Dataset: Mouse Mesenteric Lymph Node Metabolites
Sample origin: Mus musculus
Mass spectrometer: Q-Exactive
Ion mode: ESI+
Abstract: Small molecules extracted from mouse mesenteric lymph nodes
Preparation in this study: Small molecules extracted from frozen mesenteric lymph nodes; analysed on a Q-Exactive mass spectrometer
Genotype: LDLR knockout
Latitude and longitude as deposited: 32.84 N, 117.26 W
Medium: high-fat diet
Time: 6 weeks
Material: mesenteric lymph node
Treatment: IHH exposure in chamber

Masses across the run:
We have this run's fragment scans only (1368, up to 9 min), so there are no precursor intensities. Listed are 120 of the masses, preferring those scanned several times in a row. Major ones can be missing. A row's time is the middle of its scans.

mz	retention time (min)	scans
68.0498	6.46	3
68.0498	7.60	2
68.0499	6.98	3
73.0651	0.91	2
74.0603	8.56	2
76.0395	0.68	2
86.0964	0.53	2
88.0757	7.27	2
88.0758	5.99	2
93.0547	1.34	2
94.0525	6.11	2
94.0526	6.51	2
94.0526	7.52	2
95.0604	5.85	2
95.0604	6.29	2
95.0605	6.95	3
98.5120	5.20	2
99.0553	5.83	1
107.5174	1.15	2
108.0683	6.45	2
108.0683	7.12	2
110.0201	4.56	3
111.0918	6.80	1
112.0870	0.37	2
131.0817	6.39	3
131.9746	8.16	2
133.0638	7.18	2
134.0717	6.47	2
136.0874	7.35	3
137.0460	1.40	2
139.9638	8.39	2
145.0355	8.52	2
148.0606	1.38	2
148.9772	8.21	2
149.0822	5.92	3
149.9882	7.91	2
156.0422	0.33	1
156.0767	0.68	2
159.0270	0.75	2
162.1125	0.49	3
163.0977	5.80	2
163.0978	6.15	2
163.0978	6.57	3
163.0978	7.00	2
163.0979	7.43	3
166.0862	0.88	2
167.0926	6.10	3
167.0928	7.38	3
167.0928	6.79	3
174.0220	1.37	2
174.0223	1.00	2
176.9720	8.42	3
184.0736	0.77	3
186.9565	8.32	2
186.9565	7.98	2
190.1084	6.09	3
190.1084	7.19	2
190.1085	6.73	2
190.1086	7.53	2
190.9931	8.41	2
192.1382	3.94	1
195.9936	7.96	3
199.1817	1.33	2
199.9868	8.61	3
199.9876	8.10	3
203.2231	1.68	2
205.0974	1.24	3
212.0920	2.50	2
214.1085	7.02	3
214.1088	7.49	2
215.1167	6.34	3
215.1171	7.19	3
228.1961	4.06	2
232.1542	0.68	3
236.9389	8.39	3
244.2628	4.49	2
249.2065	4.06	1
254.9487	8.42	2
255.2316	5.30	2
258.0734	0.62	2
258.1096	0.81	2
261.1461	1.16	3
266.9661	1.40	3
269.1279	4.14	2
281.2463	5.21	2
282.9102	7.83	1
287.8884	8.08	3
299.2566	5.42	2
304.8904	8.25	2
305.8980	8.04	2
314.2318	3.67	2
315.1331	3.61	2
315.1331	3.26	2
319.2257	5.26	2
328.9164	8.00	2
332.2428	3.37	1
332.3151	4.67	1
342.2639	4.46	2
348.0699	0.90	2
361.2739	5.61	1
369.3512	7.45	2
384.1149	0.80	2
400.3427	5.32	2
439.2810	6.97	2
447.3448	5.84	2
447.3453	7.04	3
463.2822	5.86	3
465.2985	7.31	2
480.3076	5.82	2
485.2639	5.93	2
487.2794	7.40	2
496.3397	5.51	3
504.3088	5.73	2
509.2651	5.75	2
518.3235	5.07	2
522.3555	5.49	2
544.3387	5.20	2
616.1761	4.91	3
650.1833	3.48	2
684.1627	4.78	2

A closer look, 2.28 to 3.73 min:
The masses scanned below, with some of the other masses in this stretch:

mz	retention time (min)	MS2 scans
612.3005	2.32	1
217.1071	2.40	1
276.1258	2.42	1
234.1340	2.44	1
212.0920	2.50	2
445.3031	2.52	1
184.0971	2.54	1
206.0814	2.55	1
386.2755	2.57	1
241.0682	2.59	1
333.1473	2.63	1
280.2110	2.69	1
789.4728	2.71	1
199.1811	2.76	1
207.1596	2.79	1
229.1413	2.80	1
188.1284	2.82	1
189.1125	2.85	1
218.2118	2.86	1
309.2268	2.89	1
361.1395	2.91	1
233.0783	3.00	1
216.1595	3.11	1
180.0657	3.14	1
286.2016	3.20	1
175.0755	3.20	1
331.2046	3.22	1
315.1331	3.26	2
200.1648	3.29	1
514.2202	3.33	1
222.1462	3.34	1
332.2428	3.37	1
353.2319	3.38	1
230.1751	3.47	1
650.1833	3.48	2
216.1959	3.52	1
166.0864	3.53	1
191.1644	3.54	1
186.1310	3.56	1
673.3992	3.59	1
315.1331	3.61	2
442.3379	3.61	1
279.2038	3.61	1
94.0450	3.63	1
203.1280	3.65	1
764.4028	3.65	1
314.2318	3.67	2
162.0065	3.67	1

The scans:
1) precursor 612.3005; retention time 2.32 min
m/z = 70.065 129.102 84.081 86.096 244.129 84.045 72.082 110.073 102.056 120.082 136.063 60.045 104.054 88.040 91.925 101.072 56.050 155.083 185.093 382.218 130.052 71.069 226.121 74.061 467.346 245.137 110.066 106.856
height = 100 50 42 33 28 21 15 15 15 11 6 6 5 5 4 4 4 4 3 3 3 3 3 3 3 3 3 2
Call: Small ions: 102.056 C4H8NO2+, 88.040 C3H6NO2+, 86.096 C5H12N+, 84.081 C5H10N+, 84.045 C4H6NO+, 72.082 C4H10N+, 70.065 C4H8N+, 60.045 C2H6NO+. Commonly read as 86.096 (leucine or isoleucine immonium), 84.081 (lysine or pipecolate immonium), 84.045 (glutamate or glutamine fragment), though other structures fit.

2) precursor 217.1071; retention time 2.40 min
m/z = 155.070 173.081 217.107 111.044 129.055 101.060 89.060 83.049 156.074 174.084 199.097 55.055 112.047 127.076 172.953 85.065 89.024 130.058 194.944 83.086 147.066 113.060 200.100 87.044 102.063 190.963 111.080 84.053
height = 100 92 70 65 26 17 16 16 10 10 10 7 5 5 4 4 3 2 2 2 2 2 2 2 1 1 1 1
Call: Ion formula C10H17O5+; adduct and structure open. (p = 0.99).
Fragment ions: 55.055 C4H7+ | 83.049 C5H7O+ | 89.060 C4H9O2+ | 101.060 C5H9O2+ | 111.044 C6H7O2+ | 127.076 C7H11O2+ (loss of C3H6O3) | 129.055 C6H9O3+ (loss of C4H8O2) | 155.070 C8H11O3+ (loss of C2H6O2) | 173.081 C8H13O4+ (loss of C2H4O) | 199.097 C10H15O4+ (loss of H2O) | 217.107 C10H17O5+ (precursor)

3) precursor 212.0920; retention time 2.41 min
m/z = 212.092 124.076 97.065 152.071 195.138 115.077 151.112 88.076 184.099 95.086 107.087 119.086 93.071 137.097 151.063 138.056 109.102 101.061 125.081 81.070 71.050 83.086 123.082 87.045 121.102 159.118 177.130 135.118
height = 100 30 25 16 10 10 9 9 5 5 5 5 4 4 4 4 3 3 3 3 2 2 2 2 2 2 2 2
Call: Ion formula probably C10H14NO4+. (p = 0.50).
Possible structures for C10H13NO4 [M+H]+ (probability): 0.36 Farinomalein, CC(C)C1=CC(=O)N(CCC(=O)O)C1=O | 0.64 other
Fragment ions: 71.050 C4H7O+ | 81.070 C6H9+ | 83.086 C6H11+ | 87.045 C4H7O2+ | 88.076 C4H10NO+ | 93.071 C7H9+ | 95.086 C7H11+ | 97.065 C6H9O+ | 101.061 C5H9O2+ | 107.087 C8H11+ | 109.102 C8H13+ | 119.086 C9H11+ (loss of CH3NO4) | 121.102 C9H13+ (loss of CHNO4) | 123.082 C8H11O+ (loss of C2H3NO3) | 124.076 C7H10NO+ (loss of C3H4O3) | 137.097 C9H13O+ (loss of CHNO3) | 138.056 C7H8NO2+ (loss of C3H6O2) | 151.063 C8H9NO2+• | 152.071 C8H10NO2+ (loss of C2H4O2) | 212.092 C10H14NO4+ (precursor)

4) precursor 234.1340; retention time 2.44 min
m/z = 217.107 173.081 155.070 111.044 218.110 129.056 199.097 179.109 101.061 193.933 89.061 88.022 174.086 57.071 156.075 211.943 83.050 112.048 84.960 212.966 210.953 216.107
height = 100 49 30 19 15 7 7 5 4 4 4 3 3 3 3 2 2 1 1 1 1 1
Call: Ion formula C10H20NO5+; adduct and structure open. (p = 1.00).
Fragment ions: 101.061 C5H9O2+ | 111.044 C6H7O2+ | 155.070 C8H11O3+ | 173.081 C8H13O4+ (loss of C2H7NO) | 199.097 C10H15O4+ (loss of H2O + NH3) | 217.107 C10H17O5+ (loss of NH3)

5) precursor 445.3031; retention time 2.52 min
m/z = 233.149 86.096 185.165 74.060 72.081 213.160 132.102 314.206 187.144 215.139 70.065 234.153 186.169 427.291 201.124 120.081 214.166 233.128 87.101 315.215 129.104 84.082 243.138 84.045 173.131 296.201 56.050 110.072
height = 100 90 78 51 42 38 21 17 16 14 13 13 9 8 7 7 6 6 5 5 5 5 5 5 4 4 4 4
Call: Ion C21H41N4O6+, likely [M+H]+ of C21H40N4O6; structure open. (p = 0.98).
Fragment ions: 70.065 C4H8N+ | 72.081 C4H10N+ | 74.060 C3H8NO+ | 84.045 C4H6NO+ | 84.082 C5H10N+ | 86.096 C5H12N+ | 120.081 C8H10N+ | 132.102 C6H14NO2+ | 185.165 C10H21N2O+ | 187.144 C9H19N2O2+ | 201.124 C9H17N2O3+ | 213.160 C11H21N2O2+ | 215.139 C10H19N2O3+ | 233.128 C13H17N2O2+ | 233.149 C10H21N2O4+ | 243.138 C16H19O2+ | 314.206 C15H28N3O4+ | 427.291 C21H39N4O5+ (loss of H2O)

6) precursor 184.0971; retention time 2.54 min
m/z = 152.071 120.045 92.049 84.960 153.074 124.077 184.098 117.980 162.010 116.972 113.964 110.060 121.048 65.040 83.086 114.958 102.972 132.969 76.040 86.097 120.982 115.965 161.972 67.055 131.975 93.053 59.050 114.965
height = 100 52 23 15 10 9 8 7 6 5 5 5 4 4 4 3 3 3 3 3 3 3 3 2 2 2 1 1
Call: Ion C9H14NO3+, likely [M+H]+ of C9H13NO3; structure open. (p = 0.89).
Fragment ions: 65.040 C5H5+ | 92.049 C6H6N+ (loss of C3H8O3) | 110.060 C6H8NO+ (loss of C3H6O2) | 120.045 C7H6NO+ | 152.071 C8H10NO2+ (loss of CH4O) | 184.098 C9H14NO3+ (precursor)

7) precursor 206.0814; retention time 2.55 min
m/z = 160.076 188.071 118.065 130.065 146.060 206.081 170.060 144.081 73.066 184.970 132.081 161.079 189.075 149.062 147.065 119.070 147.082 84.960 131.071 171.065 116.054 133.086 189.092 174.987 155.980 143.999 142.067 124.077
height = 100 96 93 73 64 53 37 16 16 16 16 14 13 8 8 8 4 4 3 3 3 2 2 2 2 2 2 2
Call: Neutral formula C11H11NO3 ([M+H]+); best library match Indolelactic acid, SMILES O=C(O)C(O)Cc1c[nH]c2ccccc12.
Fragment ions: 118.065 C8H8N+ (loss of C3H4O3) | 130.065 C9H8N+ indolylmethyl (quinolinium) | 132.081 C9H10N+ (loss of C2H2O3) | 144.081 C10H10N+ (loss of CH2O3) | 146.060 C9H8NO+ (loss of C2H4O2) | 160.076 C10H10NO+ (loss of CH2O2) | 170.060 C11H8NO+ (loss of 2 H2O) | 188.071 C11H10NO2+ (loss of H2O) | 206.081 C11H12NO3+ (precursor)

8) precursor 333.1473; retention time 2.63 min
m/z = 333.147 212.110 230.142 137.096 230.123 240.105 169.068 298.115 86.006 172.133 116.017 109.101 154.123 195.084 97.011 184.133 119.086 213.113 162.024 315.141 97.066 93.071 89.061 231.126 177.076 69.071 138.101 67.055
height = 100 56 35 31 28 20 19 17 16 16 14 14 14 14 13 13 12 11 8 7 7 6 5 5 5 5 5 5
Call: Ion C14H25N2O5S+, likely [M+H]+ of C14H24N2O5S; structure open. (p = 0.91).
Possible structures for C14H24N2O5S [M+H]+ (probability): 0.17 O=C(O)CCCCCCCC1NC(C(=O)NCC(=O)O)CS1 (in silico) | 0.83 other
Fragment ions: 67.055 C5H7+ | 69.071 C5H9+ | 86.006 C3H4NS+ | 89.061 C4H9O2+ | 93.071 C7H9+ | 97.011 C5H5S+ | 97.066 C6H9O+ | 109.101 C8H13+ | 116.017 C4H6NOS+ | 119.086 C9H11+ | 137.096 C9H13O+ | 154.123 C9H16NO+ | 162.024 C8H6N2S+• | 169.068 C9H13OS+ | 172.133 C9H18NO2+ | 177.076 C7H13O5+ | 184.133 C10H18NO2+ | 195.084 C11H15OS+ | 212.110 C11H18NOS+ | 230.123 C11H20NO2S+ | 230.142 C14H18N2O+• | 240.105 C12H18NO2S+ (loss of C2H7NO3) | 333.147 C14H25N2O5S+ (precursor)

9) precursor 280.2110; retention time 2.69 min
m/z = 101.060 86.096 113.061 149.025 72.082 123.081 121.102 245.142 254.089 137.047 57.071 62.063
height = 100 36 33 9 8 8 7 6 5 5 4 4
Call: Ion formula C13H30NO5+; adduct and structure open. (p = 0.98).
Fragment ions: 101.060 C5H9O2+ | 121.102 C9H13+ | 123.081 C8H11O+

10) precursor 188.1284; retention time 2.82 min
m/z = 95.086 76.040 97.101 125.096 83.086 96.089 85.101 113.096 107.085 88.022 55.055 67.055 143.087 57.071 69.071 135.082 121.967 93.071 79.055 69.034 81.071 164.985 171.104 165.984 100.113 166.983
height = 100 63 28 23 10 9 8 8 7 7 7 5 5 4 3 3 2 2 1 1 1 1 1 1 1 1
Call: Ion C9H18NO3+, likely [M+H]+ of C9H17NO3; structure open. (p = 0.97).
Possible structures for C9H17NO3 [M+H]+ (probability): 0.46 N-Heptanoylglycine, CCCCCCC(=O)NCC(=O)O | 0.14 4-methylhexanoylglycine, CCC(C)CCC(=O)NCC(=O)O | 0.04 CC(C)CCCC(=O)NCC(=O)O (in silico) | 0.36 other
Fragment ions: 55.055 C4H7+ | 67.055 C5H7+ | 76.040 C2H6NO2+ | 83.086 C6H11+ | 85.101 C6H13+ | 95.086 C7H11+ (loss of C2H7NO3) | 97.101 C7H13+ (loss of C2H5NO3) | 107.085 C8H11+ | 113.096 C7H13O+ (loss of C2H5NO2) | 125.096 C8H13O+ (loss of CH5NO2)

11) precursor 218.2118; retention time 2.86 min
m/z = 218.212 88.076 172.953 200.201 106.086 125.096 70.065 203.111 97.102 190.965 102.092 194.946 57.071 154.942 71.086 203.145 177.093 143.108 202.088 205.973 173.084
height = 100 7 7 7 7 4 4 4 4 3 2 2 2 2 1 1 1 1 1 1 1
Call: Ion formula C12H28NO2+; adduct and structure open. (p = 1.00).
Fragment ions: 57.071 C4H9+ | 71.086 C5H11+ | 97.102 C7H13+ | 200.201 C12H26NO+ (loss of H2O) | 218.212 C12H28NO2+ (precursor)

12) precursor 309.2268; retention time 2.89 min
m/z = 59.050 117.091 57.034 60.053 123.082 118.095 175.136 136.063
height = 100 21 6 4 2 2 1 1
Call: Ion C15H33O6+, likely [M+H]+ of C15H32O6; structure open. (p = 1.00).
Possible structures for C15H32O6 [M+H]+ (probability): 0.28 PPG (5), CC(O)COC(C)COC(C)COC(C)COC(C)CO | 0.08 CC(O)COCC(C)OC(C)COCC(C)OC(C)CO | 0.04 CC(O)COC(C)COCC(C)OCC(C)OCC(C)O | 0.03 OCCCOCCCOCCCOCCCOCCCO | 0.57 other
Fragment ions: 57.034 C3H5O+ | 59.050 C3H7O+ | 117.091 C6H13O2+

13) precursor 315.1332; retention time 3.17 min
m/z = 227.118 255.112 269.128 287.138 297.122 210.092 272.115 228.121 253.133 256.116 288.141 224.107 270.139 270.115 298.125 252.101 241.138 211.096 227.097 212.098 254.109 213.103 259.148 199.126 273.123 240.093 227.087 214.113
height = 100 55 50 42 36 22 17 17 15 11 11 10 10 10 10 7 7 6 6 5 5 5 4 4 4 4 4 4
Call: Ion C17H19N2O4+, likely [M+H]+ of C17H18N2O4; structure open. (p = 0.96). Class: Tetrapyrroles and derivatives.
Possible structures for C17H18N2O4 [M+H]+ (probability): 0.18 C=CC1=C(C)C(=O)NC1=Cc1[nH]c(C=O)c(CCC(=O)O)c1C | 0.09 C=CC1=C(C)C(=Cc2[nH]c(C=O)c(CCC(=O)O)c2C)NC1=O | 0.73 other
Fragment ions: 210.092 C14H12NO+ | 213.103 C13H13N2O+ | 224.107 C15H14NO+ (loss of C2H5NO3) | 227.118 C14H15N2O+ (loss of C3H4O3) | 252.101 C16H14NO2+ (loss of CH5NO2) | 253.133 C16H17N2O+ (loss of CH2O3) | 255.112 C15H15N2O2+ (loss of C2H4O2) | 269.128 C16H17N2O2+ (loss of CH2O2) | 272.115 C15H16N2O3+• | 287.138 C16H19N2O3+ (loss of CO) | 297.122 C17H17N2O3+ (loss of H2O)

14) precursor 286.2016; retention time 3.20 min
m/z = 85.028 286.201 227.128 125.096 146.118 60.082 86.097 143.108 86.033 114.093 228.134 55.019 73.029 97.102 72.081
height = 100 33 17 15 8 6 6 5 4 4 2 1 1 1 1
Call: Ion formula C15H28NO4+; adduct and structure open. (p = 1.00).
Fragment ions: 60.082 C3H10N+ | 85.028 C4H5O2+ | 86.097 C5H12N+ | 125.096 C8H13O+ | 146.118 C7H16NO2+ | 227.128 C12H19O4+ (loss of C3H9N) | 286.201 C15H28NO4+ (precursor)

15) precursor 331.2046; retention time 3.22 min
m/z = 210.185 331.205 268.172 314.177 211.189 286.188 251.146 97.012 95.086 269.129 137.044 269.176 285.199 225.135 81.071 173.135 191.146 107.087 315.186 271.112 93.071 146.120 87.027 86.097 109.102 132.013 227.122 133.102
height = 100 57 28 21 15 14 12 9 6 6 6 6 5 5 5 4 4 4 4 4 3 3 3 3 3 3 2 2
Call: Ion formula C16H31N2O3S+; adduct and structure open. (p = 0.96).
Fragment ions: 81.071 C6H9+ | 95.086 C7H11+ | 97.012 C5H5S+ | 107.087 C8H11+ | 173.135 C10H21S+ | 191.146 C10H23OS+ | 210.185 C13H24NO+ | 251.146 C15H23OS+ | 268.172 C15H26NOS+ (loss of CH5NO2) | 285.199 C15H29N2OS+ (loss of CH2O2) | 314.177 C16H28NO3S+ (loss of NH3) | 331.205 C16H31N2O3S+ (precursor)

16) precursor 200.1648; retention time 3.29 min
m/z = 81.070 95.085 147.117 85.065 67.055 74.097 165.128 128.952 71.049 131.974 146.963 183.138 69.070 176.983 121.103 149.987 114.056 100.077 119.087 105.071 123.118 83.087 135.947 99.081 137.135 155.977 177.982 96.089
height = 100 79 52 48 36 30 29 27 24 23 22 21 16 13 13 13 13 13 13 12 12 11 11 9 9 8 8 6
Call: Ion formula C11H22NO2+; adduct and structure open. (p = 0.96).
Fragment ions: 67.055 C5H7+ | 69.070 C5H9+ | 71.049 C4H7O+ | 81.070 C6H9+ | 83.087 C6H11+ | 85.065 C5H9O+ | 95.085 C7H11+ | 99.081 C6H11O+ | 105.071 C8H9+ | 147.117 C11H15+ (loss of 2 H2O + NH3) | 165.128 C11H17O+ (loss of H2O + NH3) | 183.138 C11H19O2+ (loss of NH3)

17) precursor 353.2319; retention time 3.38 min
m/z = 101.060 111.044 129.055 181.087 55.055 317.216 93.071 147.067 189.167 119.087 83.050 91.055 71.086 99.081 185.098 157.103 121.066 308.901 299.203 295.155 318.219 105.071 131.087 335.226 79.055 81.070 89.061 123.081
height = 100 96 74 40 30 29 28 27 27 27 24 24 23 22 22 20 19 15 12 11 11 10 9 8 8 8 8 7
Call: Ion formula C20H33O5+; adduct and structure open. (p = 1.00).
Fragment ions: 55.055 C4H7+ | 71.086 C5H11+ | 79.055 C6H7+ | 81.070 C6H9+ | 83.050 C5H7O+ | 91.055 C7H7+ | 93.071 C7H9+ | 99.081 C6H11O+ | 101.060 C5H9O2+ | 105.071 C8H9+ | 111.044 C6H7O2+ | 121.066 C8H9O+ | 123.081 C8H11O+ | 129.055 C6H9O3+ | 181.087 C10H13O3+ | 295.155 C16H23O5+ (loss of C4H10) | 299.203 C20H27O2+ (loss of 3 H2O)

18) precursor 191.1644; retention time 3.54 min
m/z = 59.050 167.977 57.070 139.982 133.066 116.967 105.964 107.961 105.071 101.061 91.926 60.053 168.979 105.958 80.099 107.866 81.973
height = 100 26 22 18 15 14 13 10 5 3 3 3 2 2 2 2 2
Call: Ion C10H23O3+, likely [M+H]+ of C10H22O3; structure open. (p = 0.97). Class: Organooxygen compounds.
Possible structures for C10H22O3 [M+H]+ (probability): 0.21 1-(1-butoxypropan-2-yloxy)propan-2-ol, CCCCOCC(C)OCC(C)O | 0.05 3-(3-butoxypropoxy)propan-1-ol, CCCCOCCCOCCCO (in silico) | 0.04 2-(2-butoxypropoxy)propan-1-ol, CCCCOC(C)COC(C)CO | 0.70 other
Fragment ions: 57.070 C4H9+ | 59.050 C3H7O+

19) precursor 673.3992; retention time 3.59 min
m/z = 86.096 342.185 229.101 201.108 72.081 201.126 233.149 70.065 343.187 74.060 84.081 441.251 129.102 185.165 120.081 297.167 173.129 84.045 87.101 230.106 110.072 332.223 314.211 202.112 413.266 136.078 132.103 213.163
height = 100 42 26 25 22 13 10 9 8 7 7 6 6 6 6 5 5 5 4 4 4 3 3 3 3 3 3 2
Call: Small ions: 120.081 C8H10N+, 86.096 C5H12N+, 84.081 C5H10N+, 74.060 C3H8NO+, 72.081 C4H10N+, 70.065 C4H8N+. Commonly read as 86.096 (leucine or isoleucine immonium), though other structures fit.

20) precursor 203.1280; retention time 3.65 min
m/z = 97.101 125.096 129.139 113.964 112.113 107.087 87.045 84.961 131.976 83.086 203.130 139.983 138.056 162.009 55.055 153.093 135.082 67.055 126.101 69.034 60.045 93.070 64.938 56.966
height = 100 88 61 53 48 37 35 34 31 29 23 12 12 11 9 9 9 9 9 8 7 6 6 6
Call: Ion formula C10H19O4+; adduct and structure open. (p = 0.93).
Possible structures for C10H18O4 [M+H]+ (probability): 0.20 COC(=O)CCCCCCCC(=O)O | 0.80 other
Fragment ions: 55.055 C4H7+ | 67.055 C5H7+ | 69.034 C4H5O+ | 83.086 C6H11+ | 87.045 C4H7O2+ | 93.070 C7H9+ | 97.101 C7H13+ | 107.087 C8H11+ | 125.096 C8H13O+ (loss of C2H6O3) | 203.130 C10H19O4+ (precursor)

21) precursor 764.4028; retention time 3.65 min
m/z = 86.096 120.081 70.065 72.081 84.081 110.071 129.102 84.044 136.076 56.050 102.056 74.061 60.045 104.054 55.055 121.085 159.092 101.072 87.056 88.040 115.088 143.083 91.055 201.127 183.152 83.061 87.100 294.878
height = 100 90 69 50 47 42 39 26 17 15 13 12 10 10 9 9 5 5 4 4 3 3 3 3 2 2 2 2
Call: Small ions: 120.081 C8H10N+, 102.056 C4H8NO2+, 86.096 C5H12N+, 84.081 C5H10N+, 84.044 C4H6NO+, 74.061 C3H8NO+, 72.081 C4H10N+, 70.065 C4H8N+, 60.045 C2H6NO+, 56.050 C3H6N+, 55.055 C4H7+. Commonly read as 120.081 (phenylalanine immonium), 86.096 (leucine or isoleucine immonium), 84.081 (lysine or pipecolate immonium), though other structures fit.

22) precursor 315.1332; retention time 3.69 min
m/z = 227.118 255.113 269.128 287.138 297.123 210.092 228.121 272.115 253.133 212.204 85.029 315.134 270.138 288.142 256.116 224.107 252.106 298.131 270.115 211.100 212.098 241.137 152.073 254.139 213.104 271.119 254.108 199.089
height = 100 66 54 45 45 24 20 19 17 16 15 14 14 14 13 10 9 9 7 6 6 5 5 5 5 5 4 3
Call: Ion C17H19N2O4+, likely [M+H]+ of C17H18N2O4; structure open. (p = 0.96). Class: Tetrapyrroles and derivatives.
Possible structures for C17H18N2O4 [M+H]+ (probability): 0.18 C=CC1=C(C)C(=O)NC1=Cc1[nH]c(C=O)c(CCC(=O)O)c1C | 0.09 C=CC1=C(C)C(=Cc2[nH]c(C=O)c(CCC(=O)O)c2C)NC1=O | 0.73 other
Fragment ions: 85.029 C4H5O2+ | 210.092 C14H12NO+ | 224.107 C15H14NO+ (loss of C2H5NO3) | 227.118 C14H15N2O+ (loss of C3H4O3) | 253.133 C16H17N2O+ (loss of CH2O3) | 255.113 C15H15N2O2+ (loss of C2H4O2) | 269.128 C16H17N2O2+ (loss of CH2O2) | 270.138 C16H18N2O2+• | 272.115 C15H16N2O3+• | 287.138 C16H19N2O3+ (loss of CO) | 297.123 C17H17N2O3+ (loss of H2O) | 315.134 C17H19N2O4+ (precursor)

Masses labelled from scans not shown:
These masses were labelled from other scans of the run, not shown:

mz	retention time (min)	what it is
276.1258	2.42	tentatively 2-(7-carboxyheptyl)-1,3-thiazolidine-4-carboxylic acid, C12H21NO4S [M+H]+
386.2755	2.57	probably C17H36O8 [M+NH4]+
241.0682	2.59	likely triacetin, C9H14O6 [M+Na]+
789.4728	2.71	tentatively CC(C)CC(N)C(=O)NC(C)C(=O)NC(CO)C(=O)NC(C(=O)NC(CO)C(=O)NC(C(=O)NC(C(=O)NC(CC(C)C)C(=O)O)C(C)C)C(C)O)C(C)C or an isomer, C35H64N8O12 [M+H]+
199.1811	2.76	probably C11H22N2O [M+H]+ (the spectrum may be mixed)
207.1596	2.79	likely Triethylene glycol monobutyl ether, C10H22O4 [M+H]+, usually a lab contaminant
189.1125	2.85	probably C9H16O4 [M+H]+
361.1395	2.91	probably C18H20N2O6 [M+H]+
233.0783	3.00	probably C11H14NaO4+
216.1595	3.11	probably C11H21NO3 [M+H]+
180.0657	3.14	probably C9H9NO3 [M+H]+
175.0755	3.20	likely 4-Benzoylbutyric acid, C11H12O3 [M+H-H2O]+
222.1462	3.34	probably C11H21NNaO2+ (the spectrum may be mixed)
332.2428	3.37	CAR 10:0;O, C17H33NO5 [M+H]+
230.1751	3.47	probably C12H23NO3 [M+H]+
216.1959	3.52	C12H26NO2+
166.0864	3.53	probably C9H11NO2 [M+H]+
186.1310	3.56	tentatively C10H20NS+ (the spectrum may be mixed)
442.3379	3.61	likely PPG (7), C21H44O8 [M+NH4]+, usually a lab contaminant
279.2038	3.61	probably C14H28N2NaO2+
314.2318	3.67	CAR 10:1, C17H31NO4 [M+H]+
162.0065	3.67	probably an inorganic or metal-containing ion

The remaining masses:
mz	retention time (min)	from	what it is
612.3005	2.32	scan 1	unknown
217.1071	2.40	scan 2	C10H17O5+
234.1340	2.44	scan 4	C10H20NO5+
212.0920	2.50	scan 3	tentatively C10H14NO4+
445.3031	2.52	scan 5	probably C21H40N4O6 [M+H]+
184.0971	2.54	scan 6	probably C9H13NO3 [M+H]+
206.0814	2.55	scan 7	putatively Indolelactic acid, C11H11NO3 [M+H]+
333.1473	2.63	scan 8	probably C14H24N2O5S [M+H]+
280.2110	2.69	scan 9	C13H30NO5+
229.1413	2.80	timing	probably [M+Na]+ of the molecule that gives 207.1596 (likely Triethylene glycol monobutyl ether), usually a lab contaminant
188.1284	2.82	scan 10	probably C9H17NO3 [M+H]+
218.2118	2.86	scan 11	C12H28NO2+
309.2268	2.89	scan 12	probably C15H32O6 [M+H]+
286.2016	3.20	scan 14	C15H28NO4+
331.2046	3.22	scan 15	C16H31N2O3S+
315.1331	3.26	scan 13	probably C17H18N2O4 [M+H]+
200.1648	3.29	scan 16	C11H22NO2+
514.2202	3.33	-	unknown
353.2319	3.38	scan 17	C20H33O5+
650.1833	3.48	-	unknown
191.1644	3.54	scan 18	probably C10H22O3 [M+H]+
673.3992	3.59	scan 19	unknown
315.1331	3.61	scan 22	probably C17H18N2O4 [M+H]+
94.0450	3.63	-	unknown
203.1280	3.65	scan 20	C10H19O4+
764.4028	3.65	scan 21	unknown

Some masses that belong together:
- At 2.79 min, 2 masses probably come from one molecule, likely Triethylene glycol monobutyl ether (C10H22O4), usually a lab contaminant: 207.1596 [M+H]+ and 229.1413 [M+Na]+.